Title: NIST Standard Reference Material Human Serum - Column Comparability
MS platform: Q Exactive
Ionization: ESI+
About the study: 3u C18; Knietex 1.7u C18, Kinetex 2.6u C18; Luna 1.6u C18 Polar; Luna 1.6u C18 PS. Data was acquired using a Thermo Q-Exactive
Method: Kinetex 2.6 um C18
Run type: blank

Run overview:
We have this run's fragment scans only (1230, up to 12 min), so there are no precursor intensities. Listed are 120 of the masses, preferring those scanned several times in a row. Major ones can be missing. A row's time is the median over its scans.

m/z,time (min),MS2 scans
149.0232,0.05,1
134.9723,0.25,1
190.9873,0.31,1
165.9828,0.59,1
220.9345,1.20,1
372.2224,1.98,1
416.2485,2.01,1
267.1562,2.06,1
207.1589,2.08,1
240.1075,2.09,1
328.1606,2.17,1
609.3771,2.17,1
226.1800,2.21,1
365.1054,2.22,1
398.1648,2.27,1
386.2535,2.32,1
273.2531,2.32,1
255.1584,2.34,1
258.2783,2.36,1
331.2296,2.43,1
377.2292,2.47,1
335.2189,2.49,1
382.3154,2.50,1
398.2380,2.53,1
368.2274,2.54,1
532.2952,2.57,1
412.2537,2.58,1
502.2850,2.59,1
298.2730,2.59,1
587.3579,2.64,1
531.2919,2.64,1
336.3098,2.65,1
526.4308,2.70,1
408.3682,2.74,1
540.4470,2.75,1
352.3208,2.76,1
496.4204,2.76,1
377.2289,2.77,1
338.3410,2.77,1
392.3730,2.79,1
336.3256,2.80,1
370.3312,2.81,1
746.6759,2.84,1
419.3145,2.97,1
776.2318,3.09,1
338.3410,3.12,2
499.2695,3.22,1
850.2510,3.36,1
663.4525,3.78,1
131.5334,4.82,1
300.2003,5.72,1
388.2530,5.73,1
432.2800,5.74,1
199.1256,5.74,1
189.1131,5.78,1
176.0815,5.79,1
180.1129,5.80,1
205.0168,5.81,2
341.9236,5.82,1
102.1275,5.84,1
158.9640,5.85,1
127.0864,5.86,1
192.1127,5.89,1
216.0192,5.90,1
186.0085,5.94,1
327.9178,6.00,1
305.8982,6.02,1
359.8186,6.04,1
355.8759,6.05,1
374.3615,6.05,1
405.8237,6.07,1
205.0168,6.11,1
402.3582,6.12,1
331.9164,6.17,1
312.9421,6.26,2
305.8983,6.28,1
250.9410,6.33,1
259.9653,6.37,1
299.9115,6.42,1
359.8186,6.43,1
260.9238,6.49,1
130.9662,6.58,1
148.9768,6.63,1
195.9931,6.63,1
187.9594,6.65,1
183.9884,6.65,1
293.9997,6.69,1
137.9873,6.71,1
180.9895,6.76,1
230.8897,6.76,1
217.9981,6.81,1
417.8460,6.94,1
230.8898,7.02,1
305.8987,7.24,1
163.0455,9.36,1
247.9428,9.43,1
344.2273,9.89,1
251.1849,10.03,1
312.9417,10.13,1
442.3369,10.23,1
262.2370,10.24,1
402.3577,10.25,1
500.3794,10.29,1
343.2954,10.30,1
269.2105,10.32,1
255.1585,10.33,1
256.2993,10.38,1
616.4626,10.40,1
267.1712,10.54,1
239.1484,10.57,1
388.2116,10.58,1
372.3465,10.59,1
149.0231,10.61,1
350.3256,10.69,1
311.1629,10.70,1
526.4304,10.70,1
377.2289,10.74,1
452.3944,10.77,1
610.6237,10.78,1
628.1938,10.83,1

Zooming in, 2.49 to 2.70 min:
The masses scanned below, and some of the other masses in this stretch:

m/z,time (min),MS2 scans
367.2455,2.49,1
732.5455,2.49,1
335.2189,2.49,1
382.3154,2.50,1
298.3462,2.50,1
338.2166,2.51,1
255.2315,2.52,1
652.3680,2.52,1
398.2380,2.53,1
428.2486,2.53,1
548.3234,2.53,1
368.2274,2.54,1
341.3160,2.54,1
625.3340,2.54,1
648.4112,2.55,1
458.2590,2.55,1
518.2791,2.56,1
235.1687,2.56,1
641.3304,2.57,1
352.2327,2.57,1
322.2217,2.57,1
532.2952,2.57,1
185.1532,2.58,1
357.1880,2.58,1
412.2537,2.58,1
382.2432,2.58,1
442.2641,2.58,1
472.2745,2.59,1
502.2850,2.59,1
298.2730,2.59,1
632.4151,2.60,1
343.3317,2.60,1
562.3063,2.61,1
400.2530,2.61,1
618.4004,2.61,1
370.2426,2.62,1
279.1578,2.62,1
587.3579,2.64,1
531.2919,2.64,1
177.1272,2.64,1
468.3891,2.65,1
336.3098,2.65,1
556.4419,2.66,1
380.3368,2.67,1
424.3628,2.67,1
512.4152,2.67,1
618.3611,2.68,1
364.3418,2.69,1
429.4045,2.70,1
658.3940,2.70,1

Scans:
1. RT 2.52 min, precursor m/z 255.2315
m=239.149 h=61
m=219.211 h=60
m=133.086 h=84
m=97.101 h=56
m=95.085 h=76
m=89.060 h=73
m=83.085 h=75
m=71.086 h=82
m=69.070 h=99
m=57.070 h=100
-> Composition C16H31O2+; not identified further. Class: Fatty Acyls.
Annotated peaks:
57.070: C4H9+
69.070: C5H9+
71.086: C5H11+
83.085: C6H11+
95.085: C7H11+
97.101: C7H13+
219.211: C16H27+ (2 H2O lost)

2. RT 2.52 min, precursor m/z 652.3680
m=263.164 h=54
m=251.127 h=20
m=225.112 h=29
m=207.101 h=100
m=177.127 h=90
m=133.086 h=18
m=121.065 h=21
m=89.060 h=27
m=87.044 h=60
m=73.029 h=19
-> Likely formula C34H50O11 ([M+NH4]+, ion C34H54NO11+).
Annotated peaks:
73.029: C3H5O2+
87.044: C4H7O2+
89.060: C4H9O2+
121.065: C8H9O+
133.086: C6H13O3+
177.127: C12H17O+
207.101: C12H15O3+
225.112: C12H17O4+
251.127: C14H19O4+
263.164: C16H23O3+

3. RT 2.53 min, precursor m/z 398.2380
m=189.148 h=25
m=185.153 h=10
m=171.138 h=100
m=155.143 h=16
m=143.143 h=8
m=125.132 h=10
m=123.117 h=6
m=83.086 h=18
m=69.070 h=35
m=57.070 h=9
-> Ranked ion formulas (unconfirmed): C17H36NO9+ 0.48. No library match.

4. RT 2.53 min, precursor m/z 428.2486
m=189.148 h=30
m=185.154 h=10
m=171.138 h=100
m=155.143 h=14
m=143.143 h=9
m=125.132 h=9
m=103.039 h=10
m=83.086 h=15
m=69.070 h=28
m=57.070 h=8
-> Ranked ion formulas (unconfirmed): C18H38NO10+ 0.51. If right, neutral C18H34O10, [M+NH4]+. If C18H38NO10+: assigned ions: 189.148 C10H21O3+, 185.154 C11H21O2+, 171.138 C10H19O2+, 155.143 C10H19O+, 143.143 C9H19O+, 125.132 C9H17+, 103.039 C4H7O3+, 83.086 C6H11+, 69.070 C5H9+, 57.070 C4H9+. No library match.

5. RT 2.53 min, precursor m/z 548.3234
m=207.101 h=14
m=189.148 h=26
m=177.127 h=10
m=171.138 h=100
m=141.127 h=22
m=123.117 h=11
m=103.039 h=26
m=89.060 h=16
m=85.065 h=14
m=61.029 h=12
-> Ranked ion formulas (unconfirmed): C30H46NO8+ 0.25. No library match.

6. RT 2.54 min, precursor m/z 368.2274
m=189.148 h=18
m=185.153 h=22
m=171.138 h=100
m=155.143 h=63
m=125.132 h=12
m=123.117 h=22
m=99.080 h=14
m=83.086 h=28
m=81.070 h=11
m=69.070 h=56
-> Likely formula C16H30O8 ([M+NH4]+, ion C16H34NO8+).
Annotated peaks:
69.070: C5H9+
81.070: C6H9+
83.086: C6H11+
99.080: C6H11O+
123.117: C9H15+
125.132: C9H17+
155.143: C10H19O+
171.138: C10H19O2+
185.153: C11H21O2+
189.148: C10H21O3+

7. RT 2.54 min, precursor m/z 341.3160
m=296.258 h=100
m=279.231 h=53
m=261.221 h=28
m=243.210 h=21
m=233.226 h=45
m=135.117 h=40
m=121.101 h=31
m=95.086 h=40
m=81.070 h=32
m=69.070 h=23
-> Precursor loses C2H7N to 296.258. Ranked ion formulas (unconfirmed): C20H41N2O2+ 0.41. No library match.

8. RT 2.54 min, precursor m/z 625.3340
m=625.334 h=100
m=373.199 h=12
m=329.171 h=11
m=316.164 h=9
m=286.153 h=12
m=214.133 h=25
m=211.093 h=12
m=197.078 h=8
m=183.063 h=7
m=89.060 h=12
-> Likely formula C34H50O9 ([M+Na]+, ion C34H50NaO9+).
Annotated peaks:
183.063: C7H12NaO4+
197.078: C8H14NaO4+
211.093: C9H16NaO4+
214.133: C13H19NaO+•
286.153: C16H23NaO3+•
316.164: C17H25NaO4+•
329.171: C18H26NaO4+
625.334: C34H50NaO9+ precursor

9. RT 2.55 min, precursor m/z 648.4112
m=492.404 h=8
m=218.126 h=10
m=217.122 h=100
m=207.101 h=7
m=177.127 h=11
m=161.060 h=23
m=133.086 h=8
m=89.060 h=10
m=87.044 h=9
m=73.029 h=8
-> No confident formula. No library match.

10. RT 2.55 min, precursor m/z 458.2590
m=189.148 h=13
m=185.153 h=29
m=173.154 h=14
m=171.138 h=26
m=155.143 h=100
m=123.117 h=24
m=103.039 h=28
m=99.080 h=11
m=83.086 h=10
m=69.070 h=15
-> Ranked ion formulas (unconfirmed): C19H40NO11+ 0.58. If right, neutral C19H36O11, [M+NH4]+. If C19H40NO11+: peaks explained: 189.148 C10H21O3+, 185.153 C11H21O2+, 173.154 C10H21O2+, 171.138 C10H19O2+, 155.143 C10H19O+, 123.117 C9H15+, 103.039 C4H7O3+, 99.080 C6H11O+, 83.086 C6H11+, 69.070 C5H9+. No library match.

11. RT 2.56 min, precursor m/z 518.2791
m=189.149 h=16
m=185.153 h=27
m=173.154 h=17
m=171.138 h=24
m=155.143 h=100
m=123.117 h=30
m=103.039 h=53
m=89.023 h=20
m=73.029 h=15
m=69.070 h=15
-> Ranked ion formulas (unconfirmed): C21H44NO13+ 0.18; C25H44NO8S+ 0.14. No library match.

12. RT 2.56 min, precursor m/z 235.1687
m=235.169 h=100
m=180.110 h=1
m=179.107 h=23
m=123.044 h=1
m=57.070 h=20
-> [M+H]+ of C15H22O2; a weak lead is 3,5-Ditert-butyl-4-hydroxybenzaldehyde, CC(C)(C)c1cc(C=O)cc(C(C)(C)C)c1O or something close to it.
Annotated peaks:
57.070: C4H9+
123.044: C7H7O2+
179.107: C11H15O2+ (C4H8 lost)
235.169: C15H23O2+ precursor
Chance of each structure for C15H22O2 [M+H]+:
0.44 3,5-Ditert-butyl-4-hydroxybenzaldehyde, CC(C)(C)c1cc(C=O)cc(C(C)(C)C)c1O
0.06 3,5-Di-tert-butylsalicylaldehyde, CC(C)(C)c1cc(C=O)c(O)c(C(C)(C)C)c1
0.50 something else

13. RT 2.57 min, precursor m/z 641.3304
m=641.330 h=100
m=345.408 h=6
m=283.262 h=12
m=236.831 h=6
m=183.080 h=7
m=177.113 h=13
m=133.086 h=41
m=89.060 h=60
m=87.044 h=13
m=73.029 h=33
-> Ranked ion formulas (unconfirmed): C36H49O10+ 0.52; C34H50NaO10+ 0.10. If right, neutral C36H48O10, [M+H]+. If C36H49O10+: fragments: 283.262 C18H35O2+, 183.080 C13H11O+, 87.044 C4H7O2+, 73.029 C3H5O2+. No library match.

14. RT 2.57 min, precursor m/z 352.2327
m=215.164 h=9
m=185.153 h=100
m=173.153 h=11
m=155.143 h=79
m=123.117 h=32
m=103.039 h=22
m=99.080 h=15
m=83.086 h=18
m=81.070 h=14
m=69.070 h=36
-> Likely formula C16H30O7 ([M+NH4]+, ion C16H34NO7+). Class: Carboxylic acids and derivatives.
Annotated peaks:
69.070: C5H9+
81.070: C6H9+
83.086: C6H11+
99.080: C6H11O+
103.039: C4H7O3+
123.117: C9H15+
155.143: C10H19O+
173.153: C10H21O2+
185.153: C11H21O2+
215.164: C12H23O3+

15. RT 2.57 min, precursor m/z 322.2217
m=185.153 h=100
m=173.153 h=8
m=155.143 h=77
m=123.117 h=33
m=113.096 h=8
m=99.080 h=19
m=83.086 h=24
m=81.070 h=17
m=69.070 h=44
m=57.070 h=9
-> Likely formula C15H28O6 ([M+NH4]+, ion C15H32NO6+).
Annotated peaks:
57.070: C4H9+
69.070: C5H9+
81.070: C6H9+
83.086: C6H11+
99.080: C6H11O+
113.096: C7H13O+
123.117: C9H15+
155.143: C10H19O+
173.153: C10H21O2+
185.153: C11H21O2+
Chance of each structure for C15H28O6 [M+NH4]+:
0.16 9-(acetyloxymethoxy)nonoxymethyl acetate, CC(=O)OCOCCCCCCCCCOCOC(C)=O
0.84 something else

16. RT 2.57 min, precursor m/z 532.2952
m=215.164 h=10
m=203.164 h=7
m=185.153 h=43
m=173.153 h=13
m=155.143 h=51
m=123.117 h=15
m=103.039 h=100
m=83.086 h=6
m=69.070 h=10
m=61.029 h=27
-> Ion formula probably C30H43O8+. The selected precursor is its M+1 isotope peak.

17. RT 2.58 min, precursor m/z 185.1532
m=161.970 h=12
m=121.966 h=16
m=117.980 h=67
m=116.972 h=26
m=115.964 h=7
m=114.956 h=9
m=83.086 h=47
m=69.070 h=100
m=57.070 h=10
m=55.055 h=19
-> Likely formula C11H20O2 ([M+H]+, ion C11H21O2+).
Annotated peaks:
55.055: C4H7+
57.070: C4H9+
69.070: C5H9+
83.086: C6H11+
Chance of each structure for C11H20O2 [M+H]+:
0.17 3,7-dimethyloct-6-en-1-yl formate, CC(C)=CCCC(C)CCOC=O
0.17 Rhodinyl formate, C=C(C)CCCC(C)CCOC=O
0.08 (2,5-diethylcyclopentyl) acetate, CCC1CCC(CC)C1OC(C)=O
0.58 something else

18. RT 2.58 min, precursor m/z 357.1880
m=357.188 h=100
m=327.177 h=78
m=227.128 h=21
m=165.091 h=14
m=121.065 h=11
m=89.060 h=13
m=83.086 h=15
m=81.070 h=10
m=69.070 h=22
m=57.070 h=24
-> Elutes with scan 14, and the two masses fit one molecule, C16H30O7, as [M+NH4]+ there and [M+Na]+ here. That would make the ion C16H30NaO7+.
Annotated peaks:
57.070: C4H9+
69.070: C5H9+
81.070: C6H9+
83.086: C6H11+
89.060: C4H9O2+
121.065: C8H9O+
165.091: C10H13O2+
227.128: C12H19O4+
327.177: C15H28NaO6+ (CH2O lost)
357.188: C16H30NaO7+ precursor

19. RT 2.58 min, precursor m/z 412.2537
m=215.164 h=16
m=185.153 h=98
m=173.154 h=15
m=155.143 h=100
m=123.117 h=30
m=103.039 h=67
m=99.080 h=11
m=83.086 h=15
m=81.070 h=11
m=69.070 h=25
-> Likely formula C18H34O9 ([M+NH4]+, ion C18H38NO9+).
Annotated peaks:
69.070: C5H9+
81.070: C6H9+
83.086: C6H11+
99.080: C6H11O+
103.039: C4H7O3+
123.117: C9H15+
155.143: C10H19O+
173.154: C10H21O2+
185.153: C11H21O2+
215.164: C12H23O3+

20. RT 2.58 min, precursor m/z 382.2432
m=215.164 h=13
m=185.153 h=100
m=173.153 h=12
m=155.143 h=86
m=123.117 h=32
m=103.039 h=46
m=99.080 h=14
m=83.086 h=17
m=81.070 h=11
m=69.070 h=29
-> Likely formula C17H32O8 ([M+NH4]+, ion C17H36NO8+).
Annotated peaks:
69.070: C5H9+
81.070: C6H9+
83.086: C6H11+
99.080: C6H11O+
103.039: C4H7O3+
123.117: C9H15+
155.143: C10H19O+
173.153: C10H21O2+
185.153: C11H21O2+
215.164: C12H23O3+

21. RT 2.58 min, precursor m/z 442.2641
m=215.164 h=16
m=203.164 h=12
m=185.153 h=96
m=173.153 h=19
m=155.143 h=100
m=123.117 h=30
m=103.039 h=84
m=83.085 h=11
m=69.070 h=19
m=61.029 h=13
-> Likely formula C19H36O10 ([M+NH4]+, ion C19H40NO10+).
Annotated peaks:
61.029: C2H5O2+
69.070: C5H9+
83.085: C6H11+
103.039: C4H7O3+
123.117: C9H15+
155.143: C10H19O+
173.153: C10H21O2+
185.153: C11H21O2+
203.164: C11H23O3+
215.164: C12H23O3+

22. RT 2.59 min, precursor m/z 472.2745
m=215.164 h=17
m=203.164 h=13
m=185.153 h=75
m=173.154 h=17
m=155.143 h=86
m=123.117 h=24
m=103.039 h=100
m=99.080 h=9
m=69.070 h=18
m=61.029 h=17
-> Likely formula C20H38O11 ([M+NH4]+, ion C20H42NO11+).
Annotated peaks:
61.029: C2H5O2+
69.070: C5H9+
99.080: C6H11O+
103.039: C4H7O3+
123.117: C9H15+
155.143: C10H19O+
173.154: C10H21O2+
185.153: C11H21O2+
203.164: C11H23O3+
215.164: C12H23O3+

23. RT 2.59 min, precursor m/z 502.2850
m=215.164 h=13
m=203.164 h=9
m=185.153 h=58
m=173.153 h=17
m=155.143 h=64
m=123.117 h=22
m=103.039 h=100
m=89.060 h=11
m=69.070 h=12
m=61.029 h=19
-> Likely formula C21H40O12 ([M+NH4]+, ion C21H44NO12+).
Annotated peaks:
61.029: C2H5O2+
69.070: C5H9+
89.060: C4H9O2+
103.039: C4H7O3+
123.117: C9H15+
155.143: C10H19O+
173.153: C10H21O2+
185.153: C11H21O2+
203.164: C11H23O3+
215.164: C12H23O3+

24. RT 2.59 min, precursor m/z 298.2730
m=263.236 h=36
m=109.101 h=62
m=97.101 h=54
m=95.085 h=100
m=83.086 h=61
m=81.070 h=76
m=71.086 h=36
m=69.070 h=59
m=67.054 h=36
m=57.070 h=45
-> Composition C18H36NO2+; not identified further.
Annotated peaks:
57.070: C4H9+
67.054: C5H7+
69.070: C5H9+
71.086: C5H11+
81.070: C6H9+
83.086: C6H11+
95.085: C7H11+
97.101: C7H13+
109.101: C8H13+
263.236: C18H31O+ (H2O + NH3 lost)

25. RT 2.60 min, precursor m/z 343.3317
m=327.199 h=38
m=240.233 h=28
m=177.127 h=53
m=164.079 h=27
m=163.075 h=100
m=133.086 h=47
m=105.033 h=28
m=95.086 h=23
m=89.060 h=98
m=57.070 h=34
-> Ion formula probably C20H43N2O2+.

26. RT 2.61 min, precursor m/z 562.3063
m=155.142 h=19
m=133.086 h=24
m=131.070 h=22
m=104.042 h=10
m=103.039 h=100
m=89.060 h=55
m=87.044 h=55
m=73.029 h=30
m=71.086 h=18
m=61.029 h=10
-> Ranked ion formulas (unconfirmed): C23H48NO14+ 0.35. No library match.

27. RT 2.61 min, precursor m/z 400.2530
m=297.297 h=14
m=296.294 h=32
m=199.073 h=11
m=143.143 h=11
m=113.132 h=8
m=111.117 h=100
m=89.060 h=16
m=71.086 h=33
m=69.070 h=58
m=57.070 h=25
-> Ion formula probably C17H38NO9+. This ion alone may not settle the call.
Annotated peaks:
57.070: C4H9+
69.070: C5H9+
71.086: C5H11+
89.060: C4H9O2+
111.117: C8H15+
113.132: C8H17+
143.143: C9H19O+

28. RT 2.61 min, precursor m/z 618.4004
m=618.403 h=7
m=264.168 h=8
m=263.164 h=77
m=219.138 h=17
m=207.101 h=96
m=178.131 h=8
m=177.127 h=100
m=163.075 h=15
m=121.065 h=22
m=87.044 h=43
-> [M+NH4]+ of C35H52O8; a weak lead is Cc1cc(CCC(=O)OCCOCCCOCCOC(=O)CCc2cc(C)c(O)c(C(C)(C)C)c2)cc(C(C)(C)C)c1O or something close to it.
Annotated peaks:
87.044: C4H7O2+
121.065: C8H9O+
163.075: C10H11O2+
177.127: C12H17O+
207.101: C12H15O3+
219.138: C14H19O2+
263.164: C16H23O3+
618.403: C35H56NO8+ precursor
Chance of each structure for C35H52O8 [M+NH4]+:
0.23 Cc1cc(CCC(=O)OCCOCCCOCCOC(=O)CCc2cc(C)c(O)c(C(C)(C)C)c2)cc(C(C)(C)C)c1O
0.07 CCC(C)(C)c1cc(CCC(=O)OCCOCCOCCOC(=O)CCc2cc(C)c(O)c(C(C)(C)C)c2)cc(C)c1O (in silico)
0.04 Cc1cc(CCC(=O)OCCOCC(C)OCCOC(=O)CCc2cc(C)c(O)c(C(C)(C)C)c2)cc(C(C)(C)C)c1O
0.66 something else

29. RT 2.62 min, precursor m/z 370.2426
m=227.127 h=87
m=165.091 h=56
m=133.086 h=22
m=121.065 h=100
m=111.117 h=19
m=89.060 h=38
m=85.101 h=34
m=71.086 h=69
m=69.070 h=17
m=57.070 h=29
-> Ion formula probably C16H36NO8+. This ion alone may not settle the call.
Annotated peaks:
57.070: C4H9+
69.070: C5H9+
71.086: C5H11+
85.101: C6H13+
89.060: C4H9O2+
111.117: C8H15+
121.065: C8H9O+
133.086: C6H13O3+
165.091: C10H13O2+

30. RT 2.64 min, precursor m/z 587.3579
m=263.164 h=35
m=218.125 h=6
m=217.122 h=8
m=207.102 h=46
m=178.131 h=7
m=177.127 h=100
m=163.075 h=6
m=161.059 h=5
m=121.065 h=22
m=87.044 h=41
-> Likely formula C34H50O8 ([M+H]+, ion C34H51O8+). Class: Benzene and substituted derivatives.
Annotated peaks:
87.044: C4H7O2+
121.065: C8H9O+
161.059: C10H9O2+
163.075: C10H11O2+
177.127: C12H17O+
207.102: C12H15O3+
217.122: C14H17O2+
263.164: C16H23O3+

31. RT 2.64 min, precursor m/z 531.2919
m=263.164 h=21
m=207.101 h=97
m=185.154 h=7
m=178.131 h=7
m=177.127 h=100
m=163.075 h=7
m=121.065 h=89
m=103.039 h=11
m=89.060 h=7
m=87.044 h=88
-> [M+H]+ of C30H42O8; a weak lead is Cc1cc(CCC(=O)OCCOCCOCCOC(=O)CCc2cc(C)c(O)c(C(C)(C)C)c2)ccc1O or something close to it.
Annotated peaks:
87.044: C4H7O2+
103.039: C4H7O3+
121.065: C8H9O+
163.075: C10H11O2+
177.127: C12H17O+
185.154: C11H21O2+
207.101: C12H15O3+
263.164: C16H23O3+
Chance of each structure for C30H42O8 [M+H]+:
0.41 Cc1cc(CCC(=O)OCCOCCOCCOC(=O)CCc2cc(C)c(O)c(C(C)(C)C)c2)ccc1O
0.59 something else

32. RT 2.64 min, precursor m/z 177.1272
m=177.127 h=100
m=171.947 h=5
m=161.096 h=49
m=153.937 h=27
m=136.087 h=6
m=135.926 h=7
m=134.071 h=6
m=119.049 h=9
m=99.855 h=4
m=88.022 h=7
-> Ion formula probably C12H17O+. This spectrum alone may not be enough to confirm it.

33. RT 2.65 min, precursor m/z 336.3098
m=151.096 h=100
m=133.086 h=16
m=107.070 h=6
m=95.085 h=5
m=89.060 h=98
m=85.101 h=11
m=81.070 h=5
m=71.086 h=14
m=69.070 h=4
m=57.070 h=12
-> Triethylene Glycol Monododecyl Ether, CCCCCCCCCCCCOCCOCCOCCO or a close isomer (C18H38O4, [M+NH4]+).
Annotated peaks:
57.070: C4H9+
69.070: C5H9+
71.086: C5H11+
81.070: C6H9+
85.101: C6H13+
95.085: C7H11+
107.070: C4H11O3+
151.096: C6H15O4+
Chance of each structure for C18H38O4 [M+NH4]+:
0.39 Triethylene Glycol Monododecyl Ether, CCCCCCCCCCCCOCCOCCOCCO
0.03 2-[2-[2-(10-methylundecoxy)ethoxy]ethoxy]ethanol, CC(C)CCCCCCCCCOCCOCCOCCO
0.58 something else

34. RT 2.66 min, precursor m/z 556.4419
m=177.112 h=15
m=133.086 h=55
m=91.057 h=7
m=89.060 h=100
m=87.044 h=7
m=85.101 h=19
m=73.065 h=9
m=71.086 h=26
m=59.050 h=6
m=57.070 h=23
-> Likely Octaethylene glycol monododecyl ether, CCCCCCCCCCCCOCCOCCOCCOCCOCCOCCOCCOCCO or a close isomer (C28H58O9, [M+NH4]+). Class: Organooxygen compounds.
Annotated peaks:
57.070: C4H9+
59.050: C3H7O+
71.086: C5H11+
73.065: C4H9O+
85.101: C6H13+
87.044: C4H7O2+
89.060: C4H9O2+
133.086: C6H13O3+
177.112: C8H17O4+

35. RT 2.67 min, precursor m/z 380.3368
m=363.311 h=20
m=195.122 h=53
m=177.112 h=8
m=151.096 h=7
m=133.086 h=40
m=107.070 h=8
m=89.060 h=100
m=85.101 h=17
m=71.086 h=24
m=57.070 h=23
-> 3,6,9,12-Tetraoxatetracosan-1-ol, CCCCCCCCCCCCOCCOCCOCCOCCO or a close isomer (C20H42O5, [M+NH4]+).
Annotated peaks:
57.070: C4H9+
71.086: C5H11+
85.101: C6H13+
107.070: C4H11O3+
151.096: C6H15O4+
195.122: C8H19O5+
363.311: C20H43O5+ (NH3 lost)
Chance of each structure for C20H42O5 [M+NH4]+:
0.40 3,6,9,12-Tetraoxatetracosan-1-ol, CCCCCCCCCCCCOCCOCCOCCOCCO
0.05 2-[2-[2-[2-(5-methylundecoxy)ethoxy]ethoxy]ethoxy]ethanol, CCCCCCC(C)CCCCOCCOCCOCCOCCO
0.55 something else

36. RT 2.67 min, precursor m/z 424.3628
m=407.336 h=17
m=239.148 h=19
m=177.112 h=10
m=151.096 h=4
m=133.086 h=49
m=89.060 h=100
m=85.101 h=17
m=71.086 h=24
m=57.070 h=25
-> Laureth-5, CCCCCCCCCCCCOCCOCCOCCOCCOCCO or a close isomer (C22H46O6, [M+NH4]+). Class: Organooxygen compounds.
Annotated peaks:
57.070: C4H9+
71.086: C5H11+
85.101: C6H13+
151.096: C6H15O4+
239.148: C10H23O6+
407.336: C22H47O6+ (NH3 lost)
Chance of each structure for C22H46O6 [M+NH4]+:
0.49 Laureth-5, CCCCCCCCCCCCOCCOCCOCCOCCOCCO
0.07 CCCCCC(C)CCCCCOCCOCCOCCOCCOCCO
0.06 CCCCCCCCC(C)CCOCCOCCOCCOCCOCCO
0.03 CCCCCCC(C)CCCCOCCOCCOCCOCCOCCO
0.35 something else

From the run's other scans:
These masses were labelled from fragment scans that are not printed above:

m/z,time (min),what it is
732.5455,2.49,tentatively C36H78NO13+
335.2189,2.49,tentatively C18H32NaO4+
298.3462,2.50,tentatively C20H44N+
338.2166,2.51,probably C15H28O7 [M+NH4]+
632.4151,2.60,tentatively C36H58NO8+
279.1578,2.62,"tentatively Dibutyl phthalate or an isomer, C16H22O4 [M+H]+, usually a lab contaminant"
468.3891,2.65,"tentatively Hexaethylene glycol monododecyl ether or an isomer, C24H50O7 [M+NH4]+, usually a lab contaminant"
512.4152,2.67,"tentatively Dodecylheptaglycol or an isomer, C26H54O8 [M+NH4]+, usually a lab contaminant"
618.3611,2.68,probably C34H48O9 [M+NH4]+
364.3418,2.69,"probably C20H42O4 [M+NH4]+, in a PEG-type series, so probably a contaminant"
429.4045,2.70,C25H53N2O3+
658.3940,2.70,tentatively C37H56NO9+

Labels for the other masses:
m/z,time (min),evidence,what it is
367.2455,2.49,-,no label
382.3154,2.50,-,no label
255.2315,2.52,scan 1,C16H31O2+
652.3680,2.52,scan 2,probably C34H50O11 [M+NH4]+
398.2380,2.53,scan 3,no label
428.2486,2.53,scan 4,no label
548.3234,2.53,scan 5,no label
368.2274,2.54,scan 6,probably C16H30O8 [M+NH4]+
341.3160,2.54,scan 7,no label
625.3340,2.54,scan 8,probably C34H50O9 [M+Na]+
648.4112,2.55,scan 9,no label
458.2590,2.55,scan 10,no label
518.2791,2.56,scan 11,no label
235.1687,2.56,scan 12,"tentatively 3,5-Ditert-butyl-4-hydroxybenzaldehyde or an isomer, C15H22O2 [M+H]+, usually a lab contaminant"
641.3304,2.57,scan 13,no label
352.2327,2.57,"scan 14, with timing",probably [M+NH4]+ of the molecule that gives 357.1880 (C16H30O7)
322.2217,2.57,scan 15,probably C15H28O6 [M+NH4]+
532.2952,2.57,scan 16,perhaps an isotope peak of C30H43O8+
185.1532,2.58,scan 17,probably C11H20O2 [M+H]+
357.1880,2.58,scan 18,probably C16H30O7 [M+Na]+
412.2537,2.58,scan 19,probably C18H34O9 [M+NH4]+
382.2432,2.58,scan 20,probably C17H32O8 [M+NH4]+
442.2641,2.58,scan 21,probably C19H36O10 [M+NH4]+
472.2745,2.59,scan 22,probably C20H38O11 [M+NH4]+
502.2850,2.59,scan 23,probably C21H40O12 [M+NH4]+
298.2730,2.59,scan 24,C18H36NO2+
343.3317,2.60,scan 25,tentatively C20H43N2O2+
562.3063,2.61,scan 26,no label
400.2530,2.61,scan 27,tentatively C17H38NO9+
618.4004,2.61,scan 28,"tentatively Cc1cc(CCC(=O)OCCOCCCOCCOC(=O)CCc2cc(C)c(O)c(C(C)(C)C)c2)cc(C(C)(C)C)c1O or an isomer, C35H52O8 [M+NH4]+, usually a lab contaminant"
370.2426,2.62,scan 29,tentatively C16H36NO8+
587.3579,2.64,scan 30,probably C34H50O8 [M+H]+
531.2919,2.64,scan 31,"tentatively Cc1cc(CCC(=O)OCCOCCOCCOC(=O)CCc2cc(C)c(O)c(C(C)(C)C)c2)ccc1O or an isomer, C30H42O8 [M+H]+, usually a lab contaminant"
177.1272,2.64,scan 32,tentatively C12H17O+
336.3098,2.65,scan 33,"Triethylene Glycol Monododecyl Ether or an isomer, C18H38O4 [M+NH4]+, usually a lab contaminant"
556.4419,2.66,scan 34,"likely Octaethylene glycol monododecyl ether or an isomer, C28H58O9 [M+NH4]+, usually a lab contaminant"
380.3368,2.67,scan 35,"3,6,9,12-Tetraoxatetracosan-1-ol or an isomer, C20H42O5 [M+NH4]+, usually a lab contaminant"
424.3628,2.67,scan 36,"Laureth-5 or an isomer, C22H46O6 [M+NH4]+, usually a lab contaminant"

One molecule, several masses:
- At 2.58 min, 2 masses probably come from one molecule, C16H30O7: 357.1880 [M+Na]+ and 352.2327 [M+NH4]+.